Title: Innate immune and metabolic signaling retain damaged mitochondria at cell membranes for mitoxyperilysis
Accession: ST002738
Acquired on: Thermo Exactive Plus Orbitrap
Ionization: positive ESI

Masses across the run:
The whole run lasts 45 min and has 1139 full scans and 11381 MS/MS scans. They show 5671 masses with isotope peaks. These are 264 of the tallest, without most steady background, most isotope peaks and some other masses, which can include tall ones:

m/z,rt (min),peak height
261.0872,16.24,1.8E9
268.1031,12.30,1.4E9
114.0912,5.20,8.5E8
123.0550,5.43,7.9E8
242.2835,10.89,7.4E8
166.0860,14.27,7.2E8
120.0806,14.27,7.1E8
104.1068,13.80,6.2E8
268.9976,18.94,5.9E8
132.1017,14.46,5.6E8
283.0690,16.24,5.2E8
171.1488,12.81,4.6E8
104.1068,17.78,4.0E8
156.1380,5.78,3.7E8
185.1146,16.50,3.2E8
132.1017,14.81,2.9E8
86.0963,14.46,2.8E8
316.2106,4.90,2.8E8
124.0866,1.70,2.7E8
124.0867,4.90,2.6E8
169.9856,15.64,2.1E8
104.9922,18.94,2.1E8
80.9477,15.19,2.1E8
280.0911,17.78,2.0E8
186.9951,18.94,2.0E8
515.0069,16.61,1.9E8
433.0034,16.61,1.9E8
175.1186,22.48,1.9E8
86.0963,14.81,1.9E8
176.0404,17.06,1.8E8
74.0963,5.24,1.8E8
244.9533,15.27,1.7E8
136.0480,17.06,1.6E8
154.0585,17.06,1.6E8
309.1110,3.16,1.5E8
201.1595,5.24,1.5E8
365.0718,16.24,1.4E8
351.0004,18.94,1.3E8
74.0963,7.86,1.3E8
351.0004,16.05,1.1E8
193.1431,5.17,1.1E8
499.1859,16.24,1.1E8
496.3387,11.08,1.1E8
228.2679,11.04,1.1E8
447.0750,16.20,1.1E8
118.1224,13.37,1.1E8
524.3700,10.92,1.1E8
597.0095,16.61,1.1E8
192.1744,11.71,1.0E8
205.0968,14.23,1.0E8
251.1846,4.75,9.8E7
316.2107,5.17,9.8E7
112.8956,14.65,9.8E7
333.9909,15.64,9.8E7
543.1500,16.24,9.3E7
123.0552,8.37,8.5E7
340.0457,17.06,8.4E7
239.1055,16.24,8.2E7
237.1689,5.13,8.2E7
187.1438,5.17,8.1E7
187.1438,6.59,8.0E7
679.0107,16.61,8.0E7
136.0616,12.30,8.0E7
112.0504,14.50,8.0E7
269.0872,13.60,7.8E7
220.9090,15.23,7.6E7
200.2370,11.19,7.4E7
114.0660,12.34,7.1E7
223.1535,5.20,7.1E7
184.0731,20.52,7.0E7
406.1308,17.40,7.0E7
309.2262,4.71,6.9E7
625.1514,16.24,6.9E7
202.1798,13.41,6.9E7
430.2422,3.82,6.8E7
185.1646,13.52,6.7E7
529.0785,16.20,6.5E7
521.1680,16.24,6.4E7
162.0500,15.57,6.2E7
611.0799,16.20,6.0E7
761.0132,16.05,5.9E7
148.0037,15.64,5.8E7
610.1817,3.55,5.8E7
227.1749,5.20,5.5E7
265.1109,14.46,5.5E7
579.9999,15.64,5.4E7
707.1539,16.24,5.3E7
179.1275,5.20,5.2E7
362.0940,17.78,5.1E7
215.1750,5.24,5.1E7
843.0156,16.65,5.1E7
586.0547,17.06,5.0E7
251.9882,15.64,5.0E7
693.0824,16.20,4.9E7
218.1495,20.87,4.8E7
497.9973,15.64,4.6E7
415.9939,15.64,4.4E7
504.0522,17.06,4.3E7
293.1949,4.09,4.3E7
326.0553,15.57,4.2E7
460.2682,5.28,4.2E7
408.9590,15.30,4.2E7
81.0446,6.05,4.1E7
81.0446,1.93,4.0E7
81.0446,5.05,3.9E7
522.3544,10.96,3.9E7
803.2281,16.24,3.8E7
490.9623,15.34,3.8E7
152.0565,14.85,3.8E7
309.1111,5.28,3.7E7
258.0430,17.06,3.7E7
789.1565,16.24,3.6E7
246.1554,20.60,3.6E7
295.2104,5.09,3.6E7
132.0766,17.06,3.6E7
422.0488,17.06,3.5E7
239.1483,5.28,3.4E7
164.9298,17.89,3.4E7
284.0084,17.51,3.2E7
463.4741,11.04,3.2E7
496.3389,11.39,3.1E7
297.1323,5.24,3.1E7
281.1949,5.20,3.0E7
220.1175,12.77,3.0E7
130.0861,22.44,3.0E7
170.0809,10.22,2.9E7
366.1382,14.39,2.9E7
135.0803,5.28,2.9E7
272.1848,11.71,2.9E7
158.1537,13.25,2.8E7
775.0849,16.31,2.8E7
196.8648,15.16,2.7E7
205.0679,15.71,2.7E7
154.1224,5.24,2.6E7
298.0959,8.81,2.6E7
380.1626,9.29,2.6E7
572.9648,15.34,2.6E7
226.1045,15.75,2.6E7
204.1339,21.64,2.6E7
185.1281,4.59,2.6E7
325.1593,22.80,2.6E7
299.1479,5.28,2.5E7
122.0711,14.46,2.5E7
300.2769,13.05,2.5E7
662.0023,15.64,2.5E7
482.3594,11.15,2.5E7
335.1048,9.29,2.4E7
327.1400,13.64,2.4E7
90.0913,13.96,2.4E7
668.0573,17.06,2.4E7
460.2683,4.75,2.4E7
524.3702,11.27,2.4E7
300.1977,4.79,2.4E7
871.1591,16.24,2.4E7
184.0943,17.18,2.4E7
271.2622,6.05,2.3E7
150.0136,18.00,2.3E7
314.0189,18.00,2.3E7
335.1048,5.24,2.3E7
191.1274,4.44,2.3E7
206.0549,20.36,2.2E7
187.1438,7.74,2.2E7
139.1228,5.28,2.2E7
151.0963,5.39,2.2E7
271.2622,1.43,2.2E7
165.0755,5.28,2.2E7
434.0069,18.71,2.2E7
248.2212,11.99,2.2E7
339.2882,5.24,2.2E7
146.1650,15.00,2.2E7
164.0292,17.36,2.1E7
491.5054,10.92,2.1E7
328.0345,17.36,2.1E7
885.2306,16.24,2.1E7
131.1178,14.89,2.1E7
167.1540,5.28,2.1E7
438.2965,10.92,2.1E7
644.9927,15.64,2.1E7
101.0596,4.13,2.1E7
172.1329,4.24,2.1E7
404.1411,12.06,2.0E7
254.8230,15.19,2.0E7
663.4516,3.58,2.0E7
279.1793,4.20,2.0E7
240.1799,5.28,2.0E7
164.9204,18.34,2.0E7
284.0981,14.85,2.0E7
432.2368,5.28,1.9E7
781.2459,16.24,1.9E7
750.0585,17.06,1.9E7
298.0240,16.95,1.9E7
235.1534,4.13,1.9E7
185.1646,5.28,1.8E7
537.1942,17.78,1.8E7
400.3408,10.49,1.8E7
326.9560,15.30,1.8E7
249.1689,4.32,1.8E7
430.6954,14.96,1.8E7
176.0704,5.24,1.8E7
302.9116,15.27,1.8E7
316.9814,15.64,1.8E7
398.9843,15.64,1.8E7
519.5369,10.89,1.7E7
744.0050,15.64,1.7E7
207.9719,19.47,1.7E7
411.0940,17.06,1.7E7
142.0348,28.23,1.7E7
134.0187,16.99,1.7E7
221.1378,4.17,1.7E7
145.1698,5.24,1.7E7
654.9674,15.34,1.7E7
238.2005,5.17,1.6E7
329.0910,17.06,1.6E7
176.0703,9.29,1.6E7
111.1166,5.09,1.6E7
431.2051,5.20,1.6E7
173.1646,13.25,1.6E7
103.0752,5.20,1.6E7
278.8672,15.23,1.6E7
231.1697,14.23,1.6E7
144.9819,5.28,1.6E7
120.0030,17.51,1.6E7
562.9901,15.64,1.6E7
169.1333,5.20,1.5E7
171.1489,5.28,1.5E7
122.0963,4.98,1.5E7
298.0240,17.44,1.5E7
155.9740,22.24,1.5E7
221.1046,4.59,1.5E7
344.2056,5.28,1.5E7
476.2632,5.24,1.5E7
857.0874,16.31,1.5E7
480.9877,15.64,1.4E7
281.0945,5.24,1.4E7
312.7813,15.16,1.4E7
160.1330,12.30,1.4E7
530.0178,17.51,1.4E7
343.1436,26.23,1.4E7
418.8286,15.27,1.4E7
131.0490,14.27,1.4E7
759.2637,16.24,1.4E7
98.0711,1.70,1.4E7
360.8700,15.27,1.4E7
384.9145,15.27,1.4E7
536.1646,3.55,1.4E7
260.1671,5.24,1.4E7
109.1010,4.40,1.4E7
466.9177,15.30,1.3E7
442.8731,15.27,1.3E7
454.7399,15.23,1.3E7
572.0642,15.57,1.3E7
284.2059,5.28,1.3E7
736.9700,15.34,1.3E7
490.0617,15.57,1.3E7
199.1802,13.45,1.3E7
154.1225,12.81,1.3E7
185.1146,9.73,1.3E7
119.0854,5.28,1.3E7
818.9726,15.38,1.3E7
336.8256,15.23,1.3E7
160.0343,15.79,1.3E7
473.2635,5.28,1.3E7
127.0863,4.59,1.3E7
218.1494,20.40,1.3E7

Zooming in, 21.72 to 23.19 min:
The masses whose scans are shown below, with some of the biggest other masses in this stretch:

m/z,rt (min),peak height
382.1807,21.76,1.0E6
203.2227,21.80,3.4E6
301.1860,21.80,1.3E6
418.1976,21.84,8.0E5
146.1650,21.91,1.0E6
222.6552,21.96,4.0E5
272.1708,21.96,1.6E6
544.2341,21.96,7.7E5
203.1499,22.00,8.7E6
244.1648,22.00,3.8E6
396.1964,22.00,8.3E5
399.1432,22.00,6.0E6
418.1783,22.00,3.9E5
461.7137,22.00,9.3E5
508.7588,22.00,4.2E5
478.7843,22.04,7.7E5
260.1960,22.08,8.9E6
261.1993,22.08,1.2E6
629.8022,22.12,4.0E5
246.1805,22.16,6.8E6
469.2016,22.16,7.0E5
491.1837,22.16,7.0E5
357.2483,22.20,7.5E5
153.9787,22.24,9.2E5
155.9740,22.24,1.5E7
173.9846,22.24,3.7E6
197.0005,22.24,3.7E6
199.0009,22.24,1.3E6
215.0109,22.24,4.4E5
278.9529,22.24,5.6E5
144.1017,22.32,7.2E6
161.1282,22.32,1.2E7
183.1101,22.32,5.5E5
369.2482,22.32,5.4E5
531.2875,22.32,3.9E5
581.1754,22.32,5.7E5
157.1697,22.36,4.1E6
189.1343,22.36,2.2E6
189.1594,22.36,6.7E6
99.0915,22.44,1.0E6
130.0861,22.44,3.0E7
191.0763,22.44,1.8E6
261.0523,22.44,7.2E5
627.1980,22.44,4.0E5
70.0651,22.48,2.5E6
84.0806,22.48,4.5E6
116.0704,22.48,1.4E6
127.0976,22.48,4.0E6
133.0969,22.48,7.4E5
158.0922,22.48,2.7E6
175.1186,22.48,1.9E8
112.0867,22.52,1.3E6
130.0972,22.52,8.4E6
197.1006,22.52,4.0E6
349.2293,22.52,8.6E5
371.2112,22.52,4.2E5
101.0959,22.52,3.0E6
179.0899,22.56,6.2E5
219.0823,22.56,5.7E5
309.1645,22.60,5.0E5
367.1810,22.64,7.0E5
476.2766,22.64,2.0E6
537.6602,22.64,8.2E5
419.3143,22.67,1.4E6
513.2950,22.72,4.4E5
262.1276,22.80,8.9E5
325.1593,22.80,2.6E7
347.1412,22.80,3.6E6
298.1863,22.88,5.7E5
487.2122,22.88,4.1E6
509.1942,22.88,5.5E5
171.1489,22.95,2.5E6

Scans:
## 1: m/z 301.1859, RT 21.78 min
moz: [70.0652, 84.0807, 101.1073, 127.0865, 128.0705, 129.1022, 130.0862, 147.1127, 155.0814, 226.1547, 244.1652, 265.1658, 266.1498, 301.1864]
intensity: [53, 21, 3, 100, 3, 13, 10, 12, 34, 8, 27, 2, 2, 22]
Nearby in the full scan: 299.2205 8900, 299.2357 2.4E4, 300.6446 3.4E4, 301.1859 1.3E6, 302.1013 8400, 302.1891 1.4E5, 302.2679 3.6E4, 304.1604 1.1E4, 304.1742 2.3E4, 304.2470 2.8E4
Tentatively glycylprolyllysine, NCCCCC(NC(=O)C1CCCN1C(=O)CN)C(=O)O or a related isomer (C13H24N4O4, [M+H]+). Class: Polypeptides.
Fragment ions: 70.0652: C4H8N+ | 84.0807: C5H10N+ | 127.0865: C6H11N2O+ | 129.1022: C6H13N2O+ | 130.0862: C6H12NO2+ | 147.1127: C6H15N2O2+ | 155.0814: C7H11N2O2+ | 226.1547: C11H20N3O2+ | 244.1652: C11H22N3O3+ | 301.1864: C13H25N4O4+ (precursor)

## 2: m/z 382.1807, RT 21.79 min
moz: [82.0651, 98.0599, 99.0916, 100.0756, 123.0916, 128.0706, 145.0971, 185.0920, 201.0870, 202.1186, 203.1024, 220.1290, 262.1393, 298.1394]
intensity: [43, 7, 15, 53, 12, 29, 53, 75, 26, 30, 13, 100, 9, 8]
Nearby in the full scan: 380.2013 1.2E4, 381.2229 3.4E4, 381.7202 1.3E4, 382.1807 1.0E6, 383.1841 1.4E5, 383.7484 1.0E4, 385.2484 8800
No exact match. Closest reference: Galactosylhydroxylysine, NCCCCC(C(=O)O)N(O)C1OC(CO)C(O)C(O)C1O ([M+H]+ 325.1605), shifted by +57.0215 (+C2H3NO). Likely C14H27N3O9, observed as [M+H]+. The scaffold is a hypothesis.
Fragment ions: 100.0756: C5H10NO+ | 128.0706: C6H10NO2+ | 145.0971: C6H13N2O2+ | 185.0920: C8H13N2O3+ | 201.0870: C8H13N2O4+ | 202.1186: C8H16N3O3+ | 203.1024: C8H15N2O4+ | 220.1290: C8H18N3O4+ | 262.1393: C10H20N3O5+ | 298.1394: C13H20N3O5+

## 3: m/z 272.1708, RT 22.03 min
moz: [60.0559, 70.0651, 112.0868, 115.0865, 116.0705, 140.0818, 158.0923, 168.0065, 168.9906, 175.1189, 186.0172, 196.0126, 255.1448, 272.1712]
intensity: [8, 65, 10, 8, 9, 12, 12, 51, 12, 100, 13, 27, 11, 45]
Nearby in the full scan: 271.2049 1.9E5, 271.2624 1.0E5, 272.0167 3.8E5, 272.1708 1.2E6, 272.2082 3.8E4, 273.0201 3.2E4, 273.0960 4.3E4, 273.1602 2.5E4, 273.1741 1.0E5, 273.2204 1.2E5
C11H22N5O3+; most likely C11H21N5O3 as [M+H]+. No structure assigned. Class: Carboxylic acids and derivatives.
Fragment ions: 70.0651: C4H8N+ | 112.0868: C5H10N3+ | 115.0865: C5H11N2O+ | 116.0705: C5H10NO2+ | 140.0818: C6H10N3O+ | 158.0923: C6H12N3O2+ | 175.1189: C6H15N4O2+ | 255.1448: C11H19N4O3+ | 272.1712: C11H22N5O3+ (precursor)
Candidates for C11H21N5O3 [M+H]+, with the chance of each: NC(N)=NCCCC(N)C(=O)N1CCCC1C(=O)O 19% | Prolylarginine, N=C(N)NCCCC(NC(=O)C1CCCN1)C(=O)O 13% | other 68%

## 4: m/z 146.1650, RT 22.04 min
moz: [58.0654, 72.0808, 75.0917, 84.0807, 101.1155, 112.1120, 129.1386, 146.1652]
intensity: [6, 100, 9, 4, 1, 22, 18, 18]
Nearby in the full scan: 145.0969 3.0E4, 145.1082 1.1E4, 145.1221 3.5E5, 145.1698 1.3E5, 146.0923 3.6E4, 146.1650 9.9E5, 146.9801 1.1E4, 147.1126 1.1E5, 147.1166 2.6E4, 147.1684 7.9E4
Neutral formula C7H19N3 ([M+H]+); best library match spermidine, SMILES NCCCCNCCCN. (Organic nitrogen compounds / Organonitrogen compounds).
Fragment ions: 58.0654: C3H8N+ | 72.0808: C4H10N+ from *CCCCN | 75.0917: C3H11N2+ | 129.1386: C7H17N2+ | 146.1652: C7H20N3+ (precursor)

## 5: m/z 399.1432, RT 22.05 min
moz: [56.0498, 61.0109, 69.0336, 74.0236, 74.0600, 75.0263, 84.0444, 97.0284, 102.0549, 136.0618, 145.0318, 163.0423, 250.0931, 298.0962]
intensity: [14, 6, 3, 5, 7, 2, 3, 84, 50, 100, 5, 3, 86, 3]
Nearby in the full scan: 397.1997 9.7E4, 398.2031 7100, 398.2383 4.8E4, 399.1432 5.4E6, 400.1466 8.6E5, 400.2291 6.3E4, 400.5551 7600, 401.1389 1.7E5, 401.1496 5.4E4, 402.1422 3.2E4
S-adenosyl-L-methionine, C15H22N6O5S, [M+H]+, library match (level 2). SMILES C1(n2cnc3c(N)ncnc32)OC(C[S+](C)CCC(N)C(=O)[O-])C(O)C1O. (5-deoxyribonucleosides).
Fragment ions: 56.0498: C3H6N+ | 61.0109: C2H5S+ | 69.0336: C4H5O+ | 74.0236: C2H4NO2+ | 74.0600: C3H8NO+ | 84.0444: C4H6NO+ | 97.0284: C5H5O2+ | 102.0549: C4H8NO2+ | 136.0618: C5H6N5+ protonated adenine | 145.0318: C6H9O2S+ | 163.0423: C6H11O3S+ | 250.0931: C10H12N5O3+ from *CC1OC(n2cnc3c(N)ncnc32)C(O)C1O | 298.0962: C11H16N5O3S+

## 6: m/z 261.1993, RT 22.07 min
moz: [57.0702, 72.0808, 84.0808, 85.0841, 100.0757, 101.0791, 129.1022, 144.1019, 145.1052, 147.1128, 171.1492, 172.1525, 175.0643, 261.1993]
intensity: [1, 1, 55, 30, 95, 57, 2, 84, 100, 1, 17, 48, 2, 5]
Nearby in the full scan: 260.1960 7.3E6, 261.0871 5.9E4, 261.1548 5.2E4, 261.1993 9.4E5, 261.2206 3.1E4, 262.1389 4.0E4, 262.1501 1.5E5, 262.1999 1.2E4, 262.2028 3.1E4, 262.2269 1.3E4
C12H26N3O3+; most likely C12H25N3O3 as [M+H]+. No structure assigned. Class: Carboxylic acids and derivatives. What was isolated is the M+1 isotope of that ion.

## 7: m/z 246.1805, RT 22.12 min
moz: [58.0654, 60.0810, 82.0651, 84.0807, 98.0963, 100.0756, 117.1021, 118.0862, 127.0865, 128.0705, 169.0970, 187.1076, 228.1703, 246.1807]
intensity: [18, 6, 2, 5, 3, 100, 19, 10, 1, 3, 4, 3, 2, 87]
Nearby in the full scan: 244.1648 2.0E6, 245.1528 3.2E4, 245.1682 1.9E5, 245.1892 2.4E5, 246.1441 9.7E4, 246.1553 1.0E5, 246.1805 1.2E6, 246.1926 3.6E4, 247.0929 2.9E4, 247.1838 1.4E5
C11H24N3O3+; most likely C11H24N3O3 as [M]+. No structure assigned. Class: Carboxylic acids and derivatives.
Fragment ions: 58.0654: C3H8N+ | 60.0810: C3H10N+ | 84.0807: C5H10N+ | 100.0756: C5H10NO+ | 117.1021: C5H13N2O+ | 118.0862: C5H12NO2+ | 246.1807: C11H24N3O3+ (precursor)
Candidates for C11H24N3O3 [M]+, with the chance of each: C[N+](C)(C)CC(=O)NCCCCC(N)C(=O)O 22% | C[N+](C)(C)CC(=O)NC(CCCCN)C(=O)O (in silico) 12% | other 66%

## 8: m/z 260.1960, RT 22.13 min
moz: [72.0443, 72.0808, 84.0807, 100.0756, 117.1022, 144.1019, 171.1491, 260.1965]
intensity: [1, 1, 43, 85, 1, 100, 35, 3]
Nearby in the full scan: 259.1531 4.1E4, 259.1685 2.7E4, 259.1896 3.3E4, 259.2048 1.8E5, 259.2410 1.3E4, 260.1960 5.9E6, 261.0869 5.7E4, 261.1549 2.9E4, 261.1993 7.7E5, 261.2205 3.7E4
C12H26N3O3+; most likely C12H25N3O3 as [M+H]+. No structure assigned.
Fragment ions: 84.0807: C5H10N+ | 100.0756: C5H10NO+ | 144.1019: C7H14NO2+ | 171.1491: C9H19N2O+ | 260.1965: C12H26N3O3+ (precursor)
Candidates for C12H25N3O3 [M+H]+, with the chance of each: CC(=O)NCCCNCCCCNCCC(=O)O (in silico) 22% | other 78%

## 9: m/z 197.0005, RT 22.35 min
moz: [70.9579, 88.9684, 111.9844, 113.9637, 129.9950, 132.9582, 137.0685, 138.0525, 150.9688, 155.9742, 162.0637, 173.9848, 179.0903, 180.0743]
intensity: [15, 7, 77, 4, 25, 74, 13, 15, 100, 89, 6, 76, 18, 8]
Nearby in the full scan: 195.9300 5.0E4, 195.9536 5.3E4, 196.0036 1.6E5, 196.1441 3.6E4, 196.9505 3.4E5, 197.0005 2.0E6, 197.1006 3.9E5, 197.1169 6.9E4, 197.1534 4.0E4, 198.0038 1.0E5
Likely inorganic or metal-containing ion.

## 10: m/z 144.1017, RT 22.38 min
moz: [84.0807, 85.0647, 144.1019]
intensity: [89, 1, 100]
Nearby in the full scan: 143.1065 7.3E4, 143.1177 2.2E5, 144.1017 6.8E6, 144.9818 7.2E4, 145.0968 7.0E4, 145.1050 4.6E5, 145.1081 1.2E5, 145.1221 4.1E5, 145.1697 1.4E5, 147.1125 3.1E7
Composition C7H14NO2+; not identified further.
Fragment ions: 84.0807: C5H10N+ | 144.1019: C7H14NO2+ (precursor)

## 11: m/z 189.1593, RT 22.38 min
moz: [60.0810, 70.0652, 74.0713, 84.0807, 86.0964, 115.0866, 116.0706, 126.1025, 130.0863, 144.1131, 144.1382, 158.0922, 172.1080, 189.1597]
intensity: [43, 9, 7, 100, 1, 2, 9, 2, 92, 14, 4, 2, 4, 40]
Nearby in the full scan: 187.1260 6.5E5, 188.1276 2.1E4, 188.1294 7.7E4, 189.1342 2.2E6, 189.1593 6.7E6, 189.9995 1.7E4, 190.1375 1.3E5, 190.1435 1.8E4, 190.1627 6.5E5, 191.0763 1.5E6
Composition C9H21N2O2+; not identified further. Class: Carboxylic acids and derivatives.
Fragment ions: 60.0810: C3H10N+ | 70.0652: C4H8N+ | 84.0807: C5H10N+ | 116.0706: C5H10NO2+ | 130.0863: C6H12NO2+ | 144.1382: C8H18NO+ | 189.1597: C9H21N2O2+ (precursor)

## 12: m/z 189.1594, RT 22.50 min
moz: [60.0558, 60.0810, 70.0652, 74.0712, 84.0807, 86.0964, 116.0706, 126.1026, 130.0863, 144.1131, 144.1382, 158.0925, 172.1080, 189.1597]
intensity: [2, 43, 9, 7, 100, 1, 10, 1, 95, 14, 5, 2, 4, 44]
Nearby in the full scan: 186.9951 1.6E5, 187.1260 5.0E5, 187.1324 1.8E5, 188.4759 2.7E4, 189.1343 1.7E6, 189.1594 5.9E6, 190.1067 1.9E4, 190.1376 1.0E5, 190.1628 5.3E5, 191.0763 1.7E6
Composition C9H21N2O2+; not identified further. Class: Carboxylic acids and derivatives.
Fragment ions: 60.0810: C3H10N+ | 70.0652: C4H8N+ | 84.0807: C5H10N+ | 116.0706: C5H10NO2+ | 130.0863: C6H12NO2+ | 144.1382: C8H18NO+ | 189.1597: C9H21N2O2+ (precursor)

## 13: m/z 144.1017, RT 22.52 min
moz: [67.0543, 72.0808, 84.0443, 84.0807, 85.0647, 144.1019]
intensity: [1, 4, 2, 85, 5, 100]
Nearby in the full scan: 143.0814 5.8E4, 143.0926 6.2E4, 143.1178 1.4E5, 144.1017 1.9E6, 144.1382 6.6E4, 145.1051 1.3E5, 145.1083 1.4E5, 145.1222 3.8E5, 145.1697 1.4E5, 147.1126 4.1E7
Composition C7H14NO2+; not identified further.
Fragment ions: 72.0808: C4H10N+ | 84.0807: C5H10N+ | 85.0647: C5H9O+ | 144.1019: C7H14NO2+ (precursor)

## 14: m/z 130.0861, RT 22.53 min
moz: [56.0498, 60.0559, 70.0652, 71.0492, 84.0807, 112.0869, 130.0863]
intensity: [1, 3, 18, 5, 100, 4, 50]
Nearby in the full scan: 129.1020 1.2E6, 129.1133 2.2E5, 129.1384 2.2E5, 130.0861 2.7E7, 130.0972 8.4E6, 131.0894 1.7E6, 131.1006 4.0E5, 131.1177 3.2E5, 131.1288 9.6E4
Composition C6H12NO2+; not identified further. Class: Carboxylic acids and derivatives. May be an in-source fragment.
Fragment ions: 70.0652: C4H8N+ | 71.0492: C4H7O+ | 84.0807: C5H10N+ | 130.0863: C6H12NO2+ (precursor)

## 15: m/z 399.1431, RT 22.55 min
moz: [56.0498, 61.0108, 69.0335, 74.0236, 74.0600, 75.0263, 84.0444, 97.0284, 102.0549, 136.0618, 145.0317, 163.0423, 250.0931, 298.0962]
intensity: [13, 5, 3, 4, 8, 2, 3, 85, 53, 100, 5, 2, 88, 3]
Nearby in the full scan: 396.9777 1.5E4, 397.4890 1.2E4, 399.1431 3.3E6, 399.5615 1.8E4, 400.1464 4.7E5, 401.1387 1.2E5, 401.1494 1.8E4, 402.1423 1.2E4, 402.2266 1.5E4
Neutral formula C15H22N6O5S ([M+H]+); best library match S-adenosyl-L-methionine, SMILES C[S+](CCC(N)C(=O)[O-])CC1OC(n2cnc3c(N)ncnc32)C(O)C1O.
Fragment ions: 56.0498: C3H6N+ | 61.0108: C2H5S+ | 69.0335: C4H5O+ | 74.0236: C2H4NO2+ | 74.0600: C3H8NO+ | 75.0263: C3H7S+ | 84.0444: C4H6NO+ | 97.0284: C5H5O2+ | 102.0549: C4H8NO2+ | 136.0618: C5H6N5+ protonated adenine | 145.0317: C6H9O2S+ | 163.0423: C6H11O3S+ | 250.0931: C10H12N5O3+ from *CC1OC(n2cnc3c(N)ncnc32)C(O)C1O | 298.0962: C11H16N5O3S+

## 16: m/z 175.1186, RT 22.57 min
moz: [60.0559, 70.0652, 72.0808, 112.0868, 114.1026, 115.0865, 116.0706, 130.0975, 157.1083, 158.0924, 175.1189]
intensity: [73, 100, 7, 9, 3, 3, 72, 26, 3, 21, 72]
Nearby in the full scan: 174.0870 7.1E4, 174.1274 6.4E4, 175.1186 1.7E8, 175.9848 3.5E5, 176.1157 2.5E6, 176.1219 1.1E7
Level 2: Arginine | C6H14N4O2 | [M+H]+ | N=C(N)NCCCC(N)C(=O)O. (Carboxylic acids and derivatives).
Fragment ions: 70.0652: C4H8N+ | 72.0808: C4H10N+ | 112.0868: C5H10N3+ | 114.1026: C5H12N3+ | 115.0865: C5H11N2O+ | 116.0706: C5H10NO2+ from *CCCC(N)C(=O)O | 130.0975: C5H12N3O+ | 157.1083: C6H13N4O+ | 158.0924: C6H12N3O2+ | 175.1189: C6H15N4O2+ (precursor)

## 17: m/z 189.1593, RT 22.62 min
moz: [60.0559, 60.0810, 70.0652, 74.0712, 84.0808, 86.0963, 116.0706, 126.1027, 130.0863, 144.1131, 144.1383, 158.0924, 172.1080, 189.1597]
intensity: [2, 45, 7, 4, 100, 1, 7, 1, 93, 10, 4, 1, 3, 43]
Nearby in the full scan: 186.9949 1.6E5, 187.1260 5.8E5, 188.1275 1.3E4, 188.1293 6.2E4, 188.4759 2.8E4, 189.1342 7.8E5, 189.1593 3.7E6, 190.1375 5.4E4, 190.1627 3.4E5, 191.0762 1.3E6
Composition C9H21N2O2+; not identified further.
Fragment ions: 60.0810: C3H10N+ | 70.0652: C4H8N+ | 84.0808: C5H10N+ | 116.0706: C5H10NO2+ | 130.0863: C6H12NO2+ | 144.1383: C8H18NO+ | 189.1597: C9H21N2O2+ (precursor)

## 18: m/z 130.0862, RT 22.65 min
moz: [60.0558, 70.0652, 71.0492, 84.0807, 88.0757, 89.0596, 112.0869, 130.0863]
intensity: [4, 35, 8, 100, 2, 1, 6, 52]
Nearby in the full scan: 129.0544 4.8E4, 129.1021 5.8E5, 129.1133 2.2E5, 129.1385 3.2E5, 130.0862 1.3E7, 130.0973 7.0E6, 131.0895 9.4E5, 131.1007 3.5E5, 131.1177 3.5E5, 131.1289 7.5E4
Composition C6H12NO2+; not identified further. Class: Carboxylic acids and derivatives. May be an in-source fragment.
Fragment ions: 70.0652: C4H8N+ | 71.0492: C4H7O+ | 84.0807: C5H10N+ | 130.0863: C6H12NO2+ (precursor)

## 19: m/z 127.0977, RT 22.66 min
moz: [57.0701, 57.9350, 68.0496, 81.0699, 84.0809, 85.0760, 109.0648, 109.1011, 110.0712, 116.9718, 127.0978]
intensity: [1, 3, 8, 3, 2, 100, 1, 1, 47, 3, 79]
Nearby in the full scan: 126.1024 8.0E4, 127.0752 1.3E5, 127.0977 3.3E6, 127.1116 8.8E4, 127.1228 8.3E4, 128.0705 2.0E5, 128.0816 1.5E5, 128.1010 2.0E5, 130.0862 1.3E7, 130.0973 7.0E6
C5H11N4+; most likely C5H10N4 as [M+H]+. No structure assigned. Class: Organonitrogen compounds.
Fragment ions: 68.0496: C4H6N+ | 85.0760: C4H9N2+ | 110.0712: C5H8N3+ | 127.0978: C5H11N4+ (precursor)
Candidates for C5H10N4 [M+H]+, with the chance of each: 2-(3-cyanopropyl)guanidine, N#CCCCN=C(N)N 49% | 5,6-dihydro-1H-pyridazine-2-carboximidamide, N=C(N)N1C=CCCN1 4% | other 47%

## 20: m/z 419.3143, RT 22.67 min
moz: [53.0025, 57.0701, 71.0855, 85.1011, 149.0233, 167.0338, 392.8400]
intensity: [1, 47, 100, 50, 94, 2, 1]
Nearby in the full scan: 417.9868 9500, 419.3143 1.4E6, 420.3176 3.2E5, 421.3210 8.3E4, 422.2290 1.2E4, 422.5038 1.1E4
Level 4: C26H43O4+.
Fragment ions: 57.0701: C4H9+ | 71.0855: C5H11+ | 85.1011: C6H13+ | 149.0233: C8H5O3+

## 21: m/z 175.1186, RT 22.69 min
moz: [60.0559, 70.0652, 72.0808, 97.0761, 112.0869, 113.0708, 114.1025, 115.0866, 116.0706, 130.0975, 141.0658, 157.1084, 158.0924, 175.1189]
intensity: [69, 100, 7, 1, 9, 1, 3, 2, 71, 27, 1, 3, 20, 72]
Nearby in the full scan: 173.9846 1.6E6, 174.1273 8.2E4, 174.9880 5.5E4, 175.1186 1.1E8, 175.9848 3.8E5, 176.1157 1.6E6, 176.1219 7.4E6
Level 2: Arginine | C6H14N4O2 | [M+H]+ | N=C(N)NCCCC(N)C(=O)O. (Organic acids and derivatives / Carboxylic acids and derivatives).
Fragment ions: 70.0652: C4H8N+ | 72.0808: C4H10N+ | 112.0869: C5H10N3+ | 113.0708: C5H9N2O+ | 114.1025: C5H12N3+ | 115.0866: C5H11N2O+ | 116.0706: C5H10NO2+ from *CCCC(N)C(=O)O | 130.0975: C5H12N3O+ | 157.1084: C6H13N4O+ | 158.0924: C6H12N3O2+ | 175.1189: C6H15N4O2+ (precursor)

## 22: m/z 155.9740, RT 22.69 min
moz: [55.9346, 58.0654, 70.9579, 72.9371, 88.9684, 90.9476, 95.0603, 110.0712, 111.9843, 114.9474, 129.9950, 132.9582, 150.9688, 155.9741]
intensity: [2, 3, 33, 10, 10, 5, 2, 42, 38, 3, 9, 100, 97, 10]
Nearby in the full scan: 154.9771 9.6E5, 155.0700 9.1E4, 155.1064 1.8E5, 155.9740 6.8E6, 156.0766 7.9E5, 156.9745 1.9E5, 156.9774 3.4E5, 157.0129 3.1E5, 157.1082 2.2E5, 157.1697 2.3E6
Likely inorganic or metal-containing ion.

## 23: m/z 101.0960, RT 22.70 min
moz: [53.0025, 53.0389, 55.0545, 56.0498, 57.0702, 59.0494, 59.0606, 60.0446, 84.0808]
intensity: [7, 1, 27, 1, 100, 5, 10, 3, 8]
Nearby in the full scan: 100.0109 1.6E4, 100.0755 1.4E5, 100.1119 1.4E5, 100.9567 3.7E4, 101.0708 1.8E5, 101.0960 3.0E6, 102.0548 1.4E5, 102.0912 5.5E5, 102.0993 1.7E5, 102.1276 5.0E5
C6H13O+; most likely C6H12O as [M+H]+. No structure assigned. Class: Organooxygen compounds.
Fragment ions: 55.0545: C4H7+ | 57.0702: C4H9+ | 59.0494: C3H7O+
Candidates, with the chance of each: n-Butyl vinyl ether, C=COCCCC as [M+H]+ 16% | 2-Butoxyethanol, CCCCOCCO as [M+H-H2O]+ 4% | 1-ethenoxy-2-methylpropane, C=COCC(C)C as [M+H]+ 4% | 3-methylpentanal, CCC(C)CC=O as [M+H]+ 3% | 3,3-Dimethylbutyraldehyde, CC(C)(C)CC=O as [M+H]+ 3% | other 70%

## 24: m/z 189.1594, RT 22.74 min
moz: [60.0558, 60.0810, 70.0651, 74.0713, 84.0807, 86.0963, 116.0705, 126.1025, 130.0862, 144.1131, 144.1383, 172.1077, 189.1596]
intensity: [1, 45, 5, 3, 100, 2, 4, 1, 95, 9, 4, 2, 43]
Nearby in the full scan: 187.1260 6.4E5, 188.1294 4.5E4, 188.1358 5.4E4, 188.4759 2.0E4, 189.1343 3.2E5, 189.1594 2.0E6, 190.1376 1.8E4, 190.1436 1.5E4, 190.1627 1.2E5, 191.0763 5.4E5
Composition C9H21N2O2+; not identified further. Class: Carboxylic acids and derivatives.
Fragment ions: 60.0810: C3H10N+ | 70.0651: C4H8N+ | 84.0807: C5H10N+ | 116.0705: C5H10NO2+ | 130.0862: C6H12NO2+ | 144.1383: C8H18NO+ | 189.1596: C9H21N2O2+ (precursor)

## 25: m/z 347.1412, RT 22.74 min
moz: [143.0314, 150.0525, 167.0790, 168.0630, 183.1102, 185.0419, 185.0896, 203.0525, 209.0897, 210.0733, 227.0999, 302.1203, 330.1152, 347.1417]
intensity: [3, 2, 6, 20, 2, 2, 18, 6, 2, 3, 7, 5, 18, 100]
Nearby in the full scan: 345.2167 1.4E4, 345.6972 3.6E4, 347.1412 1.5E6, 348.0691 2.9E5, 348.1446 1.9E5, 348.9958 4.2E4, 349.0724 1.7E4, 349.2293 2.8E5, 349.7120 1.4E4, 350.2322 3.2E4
C12H24N2NaO8+; most likely C12H24N2O8 as [M+Na]+. No structure assigned.
Fragment ions: 143.0314: C4H8NaO4+ | 150.0525: C6H9NNaO2+ | 167.0790: C6H12N2NaO2+ | 168.0630: C6H11NNaO3+ | 183.1102: C7H16N2NaO2+ | 185.0419: C6H10NaO5+ | 185.0896: C6H14N2NaO3+ | 203.0525: C6H12NaO6+ | 209.0897: C8H14N2NaO3+ | 210.0733: C8H13NNaO4+ | 227.0999: C8H16N2NaO4+ | 302.1203: C11H21NNaO7+ | 330.1152: C12H21NNaO8+ | 347.1417: C12H24N2NaO8+ (precursor)
Candidates for C12H24N2O8 [M+Na]+, with the chance of each: 5-(beta-galactosyloxy)-lysine, NCC(CCC(N)C(=O)O)OC1OC(CO)C(O)C(O)C1O 21% | NCC(O)CCC(NC1OC(CO)C(O)C(O)C1O)C(=O)O 3% | other 76%

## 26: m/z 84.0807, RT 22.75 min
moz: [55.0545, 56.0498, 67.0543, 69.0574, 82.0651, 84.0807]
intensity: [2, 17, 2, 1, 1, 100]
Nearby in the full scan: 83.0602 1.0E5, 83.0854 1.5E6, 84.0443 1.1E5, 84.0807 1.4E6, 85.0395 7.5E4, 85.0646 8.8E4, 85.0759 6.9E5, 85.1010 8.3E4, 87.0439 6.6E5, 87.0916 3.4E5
This mass peaks at the same time as that of scan 14, which has this ion among its fragments, so it may be a piece broken off in the ion source. Without that clue: Composition C5H10N+; not identified further.
Fragment ions: 55.0545: C4H7+ | 56.0498: C3H6N+ | 67.0543: C5H7+ | 84.0807: C5H10N+ (precursor)

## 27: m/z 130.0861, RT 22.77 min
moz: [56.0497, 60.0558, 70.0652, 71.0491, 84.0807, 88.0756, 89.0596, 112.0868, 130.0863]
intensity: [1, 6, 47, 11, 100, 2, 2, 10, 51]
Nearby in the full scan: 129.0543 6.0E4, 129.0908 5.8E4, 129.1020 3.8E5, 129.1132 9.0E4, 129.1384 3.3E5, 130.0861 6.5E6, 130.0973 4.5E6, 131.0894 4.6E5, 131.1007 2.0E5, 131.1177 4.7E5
Composition C6H12NO2+; not identified further. Class: Carboxylic acids and derivatives. May be an in-source fragment.
Fragment ions: 70.0652: C4H8N+ | 71.0491: C4H7O+ | 84.0807: C5H10N+ | 130.0863: C6H12NO2+ (precursor)

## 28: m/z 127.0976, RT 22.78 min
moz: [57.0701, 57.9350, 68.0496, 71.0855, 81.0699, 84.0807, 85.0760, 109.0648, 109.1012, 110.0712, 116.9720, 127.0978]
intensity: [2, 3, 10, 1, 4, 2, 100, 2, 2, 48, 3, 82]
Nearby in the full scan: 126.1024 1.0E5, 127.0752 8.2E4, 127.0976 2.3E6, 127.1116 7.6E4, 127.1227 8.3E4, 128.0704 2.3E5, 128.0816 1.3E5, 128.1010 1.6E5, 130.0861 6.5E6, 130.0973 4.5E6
C5H11N4+; most likely C5H10N4 as [M+H]+. No structure assigned. Class: Organonitrogen compounds.
Fragment ions: 68.0496: C4H6N+ | 85.0760: C4H9N2+ | 110.0712: C5H8N3+ | 127.0978: C5H11N4+ (precursor)
Candidates for C5H10N4 [M+H]+, with the chance of each: 2-(3-cyanopropyl)guanidine, N#CCCCN=C(N)N 49% | 5,6-dihydro-1H-pyridazine-2-carboximidamide, N=C(N)N1C=CCCN1 4% | other 47%

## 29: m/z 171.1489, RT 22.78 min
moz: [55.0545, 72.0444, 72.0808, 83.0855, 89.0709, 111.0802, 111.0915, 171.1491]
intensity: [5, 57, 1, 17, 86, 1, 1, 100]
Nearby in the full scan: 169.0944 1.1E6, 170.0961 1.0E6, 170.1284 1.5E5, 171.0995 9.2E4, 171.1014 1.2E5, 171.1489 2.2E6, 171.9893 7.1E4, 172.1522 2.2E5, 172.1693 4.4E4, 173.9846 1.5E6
C9H19N2O+; most likely C9H18N2O as [M+H]+. No structure assigned.
Fragment ions: 55.0545: C4H7+ | 72.0444: C3H6NO+ | 83.0855: C6H11+ | 89.0709: C3H9N2O+ | 171.1491: C9H19N2O+ (precursor)
Candidates for C9H18N2O [M+H]+, with the chance of each: 3-Cyclohexyl-1,1-dimethylurea, CN(C)C(=O)NC1CCCCC1 28% | other 72%

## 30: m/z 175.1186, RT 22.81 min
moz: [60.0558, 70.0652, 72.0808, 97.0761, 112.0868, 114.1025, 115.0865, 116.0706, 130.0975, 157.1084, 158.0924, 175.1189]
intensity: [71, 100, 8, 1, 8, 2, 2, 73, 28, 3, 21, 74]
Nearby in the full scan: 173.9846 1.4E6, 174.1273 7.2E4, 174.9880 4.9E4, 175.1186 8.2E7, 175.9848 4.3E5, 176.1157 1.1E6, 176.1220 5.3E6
C6H14N4O2, seen as [M+H]+. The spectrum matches Arginine, N=C(N)NCCCC(N)C(=O)O (MSI level 2).
Fragment ions: 70.0652: C4H8N+ | 72.0808: C4H10N+ | 112.0868: C5H10N3+ | 114.1025: C5H12N3+ | 115.0865: C5H11N2O+ | 116.0706: C5H10NO2+ from *CCCC(N)C(=O)O | 130.0975: C5H12N3O+ | 157.1084: C6H13N4O+ | 158.0924: C6H12N3O2+ | 175.1189: C6H15N4O2+ (precursor)

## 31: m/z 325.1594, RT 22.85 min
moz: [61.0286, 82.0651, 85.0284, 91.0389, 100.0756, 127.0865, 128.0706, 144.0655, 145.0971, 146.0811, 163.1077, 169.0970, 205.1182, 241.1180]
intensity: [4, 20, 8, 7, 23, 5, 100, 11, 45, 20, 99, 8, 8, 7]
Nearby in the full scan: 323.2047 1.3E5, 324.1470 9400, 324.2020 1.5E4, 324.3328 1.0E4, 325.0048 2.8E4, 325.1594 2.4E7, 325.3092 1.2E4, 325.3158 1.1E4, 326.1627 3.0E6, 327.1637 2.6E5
Comes out with scan 25, and the two masses fit one molecule, C12H24N2O8, as [M+Na]+ there and [M+H]+ here. Likely 5-(beta-galactosyloxy)-lysine, NCC(CCC(N)C(=O)O)OC1OC(CO)C(O)C(O)C1O or a close isomer (C12H24N2O8, [M+H]+). Class: Fatty Acyls.
Fragment ions: 61.0286: C2H5O2+ | 82.0651: C5H8N+ | 85.0284: C4H5O2+ | 91.0389: C3H7O3+ | 100.0756: C5H10NO+ | 127.0865: C6H11N2O+ | 128.0706: C6H10NO2+ | 144.0655: C6H10NO3+ | 145.0971: C6H13N2O2+ | 146.0811: C6H12NO3+ | 163.1077: C6H15N2O3+ | 169.0970: C8H13N2O2+ | 205.1182: C8H17N2O4+ | 241.1180: C11H17N2O4+

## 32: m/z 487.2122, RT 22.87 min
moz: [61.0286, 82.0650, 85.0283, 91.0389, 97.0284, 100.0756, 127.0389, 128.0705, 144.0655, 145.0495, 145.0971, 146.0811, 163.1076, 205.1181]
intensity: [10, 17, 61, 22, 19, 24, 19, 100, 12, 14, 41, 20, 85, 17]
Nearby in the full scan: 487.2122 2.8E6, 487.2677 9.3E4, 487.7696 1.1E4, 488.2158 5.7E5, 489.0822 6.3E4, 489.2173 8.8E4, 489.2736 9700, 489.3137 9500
Level 3: C18H34N2O13 | [M+H]+ | Glucosylgalactosyl hydroxylysine or isomer | NCC(CCC(N)C(=O)O)OC1OC(CO)C(O)C(O)C1OC1OC(CO)C(O)C(O)C1O.
Fragment ions: 100.0756: C5H10NO+ | 127.0389: C6H7O3+ | 128.0705: C6H10NO2+ | 144.0655: C6H10NO3+ | 145.0971: C6H13N2O2+ | 146.0811: C6H12NO3+ | 163.1076: C6H15N2O3+ | 205.1181: C8H17N2O4+

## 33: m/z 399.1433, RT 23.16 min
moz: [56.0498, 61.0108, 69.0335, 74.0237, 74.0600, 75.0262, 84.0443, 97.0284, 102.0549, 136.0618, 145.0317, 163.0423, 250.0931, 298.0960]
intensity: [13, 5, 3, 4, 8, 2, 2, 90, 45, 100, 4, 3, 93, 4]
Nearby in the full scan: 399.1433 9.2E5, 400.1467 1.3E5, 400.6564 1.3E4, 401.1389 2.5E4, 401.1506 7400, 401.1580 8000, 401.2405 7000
Level 2: S-adenosyl-L-methionine | C15H22N6O5S | [M+H]+ | C[S+](CCC(N)C(=O)[O-])CC1OC(n2cnc3c(N)ncnc32)C(O)C1O. Compound class: Nucleosides, nucleotides, and analogues / 5-deoxyribonucleosides.
Fragment ions: 56.0498: C3H6N+ | 61.0108: C2H5S+ | 69.0335: C4H5O+ | 74.0237: C2H4NO2+ | 74.0600: C3H8NO+ | 75.0262: C3H7S+ | 84.0443: C4H6NO+ | 97.0284: C5H5O2+ | 102.0549: C4H8NO2+ | 136.0618: C5H6N5+ protonated adenine | 145.0317: C6H9O2S+ | 163.0423: C6H11O3S+ | 250.0931: C10H12N5O3+ from *CC1OC(n2cnc3c(N)ncnc32)C(O)C1O | 298.0960: C11H16N5O3S+

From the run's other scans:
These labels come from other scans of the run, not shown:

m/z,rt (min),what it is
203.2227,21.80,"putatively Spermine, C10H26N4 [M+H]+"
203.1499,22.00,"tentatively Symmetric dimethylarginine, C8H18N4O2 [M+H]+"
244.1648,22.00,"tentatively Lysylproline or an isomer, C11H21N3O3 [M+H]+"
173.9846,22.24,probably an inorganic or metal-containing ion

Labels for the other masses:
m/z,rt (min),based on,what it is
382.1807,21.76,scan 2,probably C14H27N3O9 [M+H]+
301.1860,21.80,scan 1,"tentatively glycylprolyllysine or an isomer, C13H24N4O4 [M+H]+"
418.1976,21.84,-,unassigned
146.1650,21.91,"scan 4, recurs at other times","putatively spermidine, C7H19N3 [M+H]+ (perhaps background, or a peak's tail)"
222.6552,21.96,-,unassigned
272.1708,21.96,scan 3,probably C11H21N5O3 [M+H]+
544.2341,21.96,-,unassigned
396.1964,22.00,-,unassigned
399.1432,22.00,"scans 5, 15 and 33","putatively S-adenosyl-L-methionine, C15H22N6O5S [M+H]+"
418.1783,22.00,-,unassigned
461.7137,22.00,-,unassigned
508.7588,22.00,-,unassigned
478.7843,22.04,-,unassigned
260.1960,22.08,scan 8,probably C12H25N3O3 [M+H]+
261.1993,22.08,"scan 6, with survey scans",probably an isotope peak of 260.1960
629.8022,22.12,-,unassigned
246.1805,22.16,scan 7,probably C11H24N3O3 [M]+
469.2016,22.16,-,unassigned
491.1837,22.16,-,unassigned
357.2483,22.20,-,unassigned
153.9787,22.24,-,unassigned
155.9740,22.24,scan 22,probably an inorganic or metal-containing ion
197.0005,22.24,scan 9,probably an inorganic or metal-containing ion
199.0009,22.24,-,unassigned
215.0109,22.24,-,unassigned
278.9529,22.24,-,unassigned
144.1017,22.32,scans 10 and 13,C7H14NO2+
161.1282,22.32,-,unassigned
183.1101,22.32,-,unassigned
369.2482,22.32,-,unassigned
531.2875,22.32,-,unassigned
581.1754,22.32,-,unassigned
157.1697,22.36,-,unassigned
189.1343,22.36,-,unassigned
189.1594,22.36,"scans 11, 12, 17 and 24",C9H21N2O2+
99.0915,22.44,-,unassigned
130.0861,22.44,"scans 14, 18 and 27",C6H12NO2+
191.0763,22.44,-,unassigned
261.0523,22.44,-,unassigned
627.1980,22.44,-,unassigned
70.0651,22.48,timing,probably an in-source fragment of the molecule that gives 175.1186 (putatively Arginine)
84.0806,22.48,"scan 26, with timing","C5H10N+, probably an in-source fragment of the molecule that gives 130.0861 (C6H12NO2+)"
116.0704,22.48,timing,probably an in-source fragment of the molecule that gives 175.1186 (putatively Arginine)
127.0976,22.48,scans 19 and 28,probably C5H10N4 [M+H]+
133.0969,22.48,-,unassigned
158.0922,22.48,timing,probably [M+H-NH3]+ of the molecule that gives 175.1186 (putatively Arginine)
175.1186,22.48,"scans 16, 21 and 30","putatively Arginine, C6H14N4O2 [M+H]+"
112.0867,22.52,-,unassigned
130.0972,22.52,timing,probably an in-source fragment of the molecule that gives 175.1186 (putatively Arginine)
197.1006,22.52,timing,probably [M+Na]+ of the molecule that gives 175.1186 (putatively Arginine)
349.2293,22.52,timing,probably [2M+H]+ of the molecule that gives 175.1186 (putatively Arginine)
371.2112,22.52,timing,probably [2M+Na]+ of the molecule that gives 175.1186 (putatively Arginine)
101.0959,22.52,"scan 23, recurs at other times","probably C6H12O [M+H]+ (perhaps background, or a peak's tail)"
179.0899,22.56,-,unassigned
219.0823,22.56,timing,probably [M+2Na-H]+ of the molecule that gives 175.1186 (putatively Arginine)
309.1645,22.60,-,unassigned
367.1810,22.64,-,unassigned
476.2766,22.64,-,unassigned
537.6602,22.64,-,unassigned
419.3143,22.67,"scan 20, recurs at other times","C26H43O4+ (perhaps background, or a peak's tail)"
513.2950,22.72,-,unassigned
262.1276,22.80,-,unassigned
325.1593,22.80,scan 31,"likely 5-(beta-galactosyloxy)-lysine or an isomer, C12H24N2O8 [M+H]+"
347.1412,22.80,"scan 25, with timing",probably [M+Na]+ of the molecule that gives 325.1593 (likely 5-(beta-galactosyloxy)-lysine or an isomer)
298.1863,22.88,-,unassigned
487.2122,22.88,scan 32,"tentatively Glucosylgalactosyl hydroxylysine or an isomer, C18H34N2O13 [M+H]+"
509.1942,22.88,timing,probably [M+Na]+ of the molecule that gives 487.2122 (tentatively Glucosylgalactosyl hydroxylysine or an isomer)
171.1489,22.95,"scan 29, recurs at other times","probably C9H18N2O [M+H]+ (perhaps background, or a peak's tail)"

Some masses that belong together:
- At 22.48 min, 9 masses probably come from one molecule, putatively Arginine (C6H14N4O2): 175.1186 [M+H]+, 197.1006 [M+Na]+, 219.0823 [M+2Na-H]+, 349.2293 [2M+H]+, 371.2112 [2M+Na]+, 158.0922 [M+H-NH3]+, 70.0651 fragment, 116.0704 fragment and 130.0972 fragment.
- At 22.80 min, 2 masses probably come from one molecule, likely 5-(beta-galactosyloxy)-lysine or an isomer (C12H24N2O8): 325.1593 [M+H]+ and 347.1412 [M+Na]+.
- At 22.88 min, 2 masses probably come from one molecule, tentatively Glucosylgalactosyl hydroxylysine or an isomer (C18H34N2O13): 487.2122 [M+H]+ and 509.1942 [M+Na]+.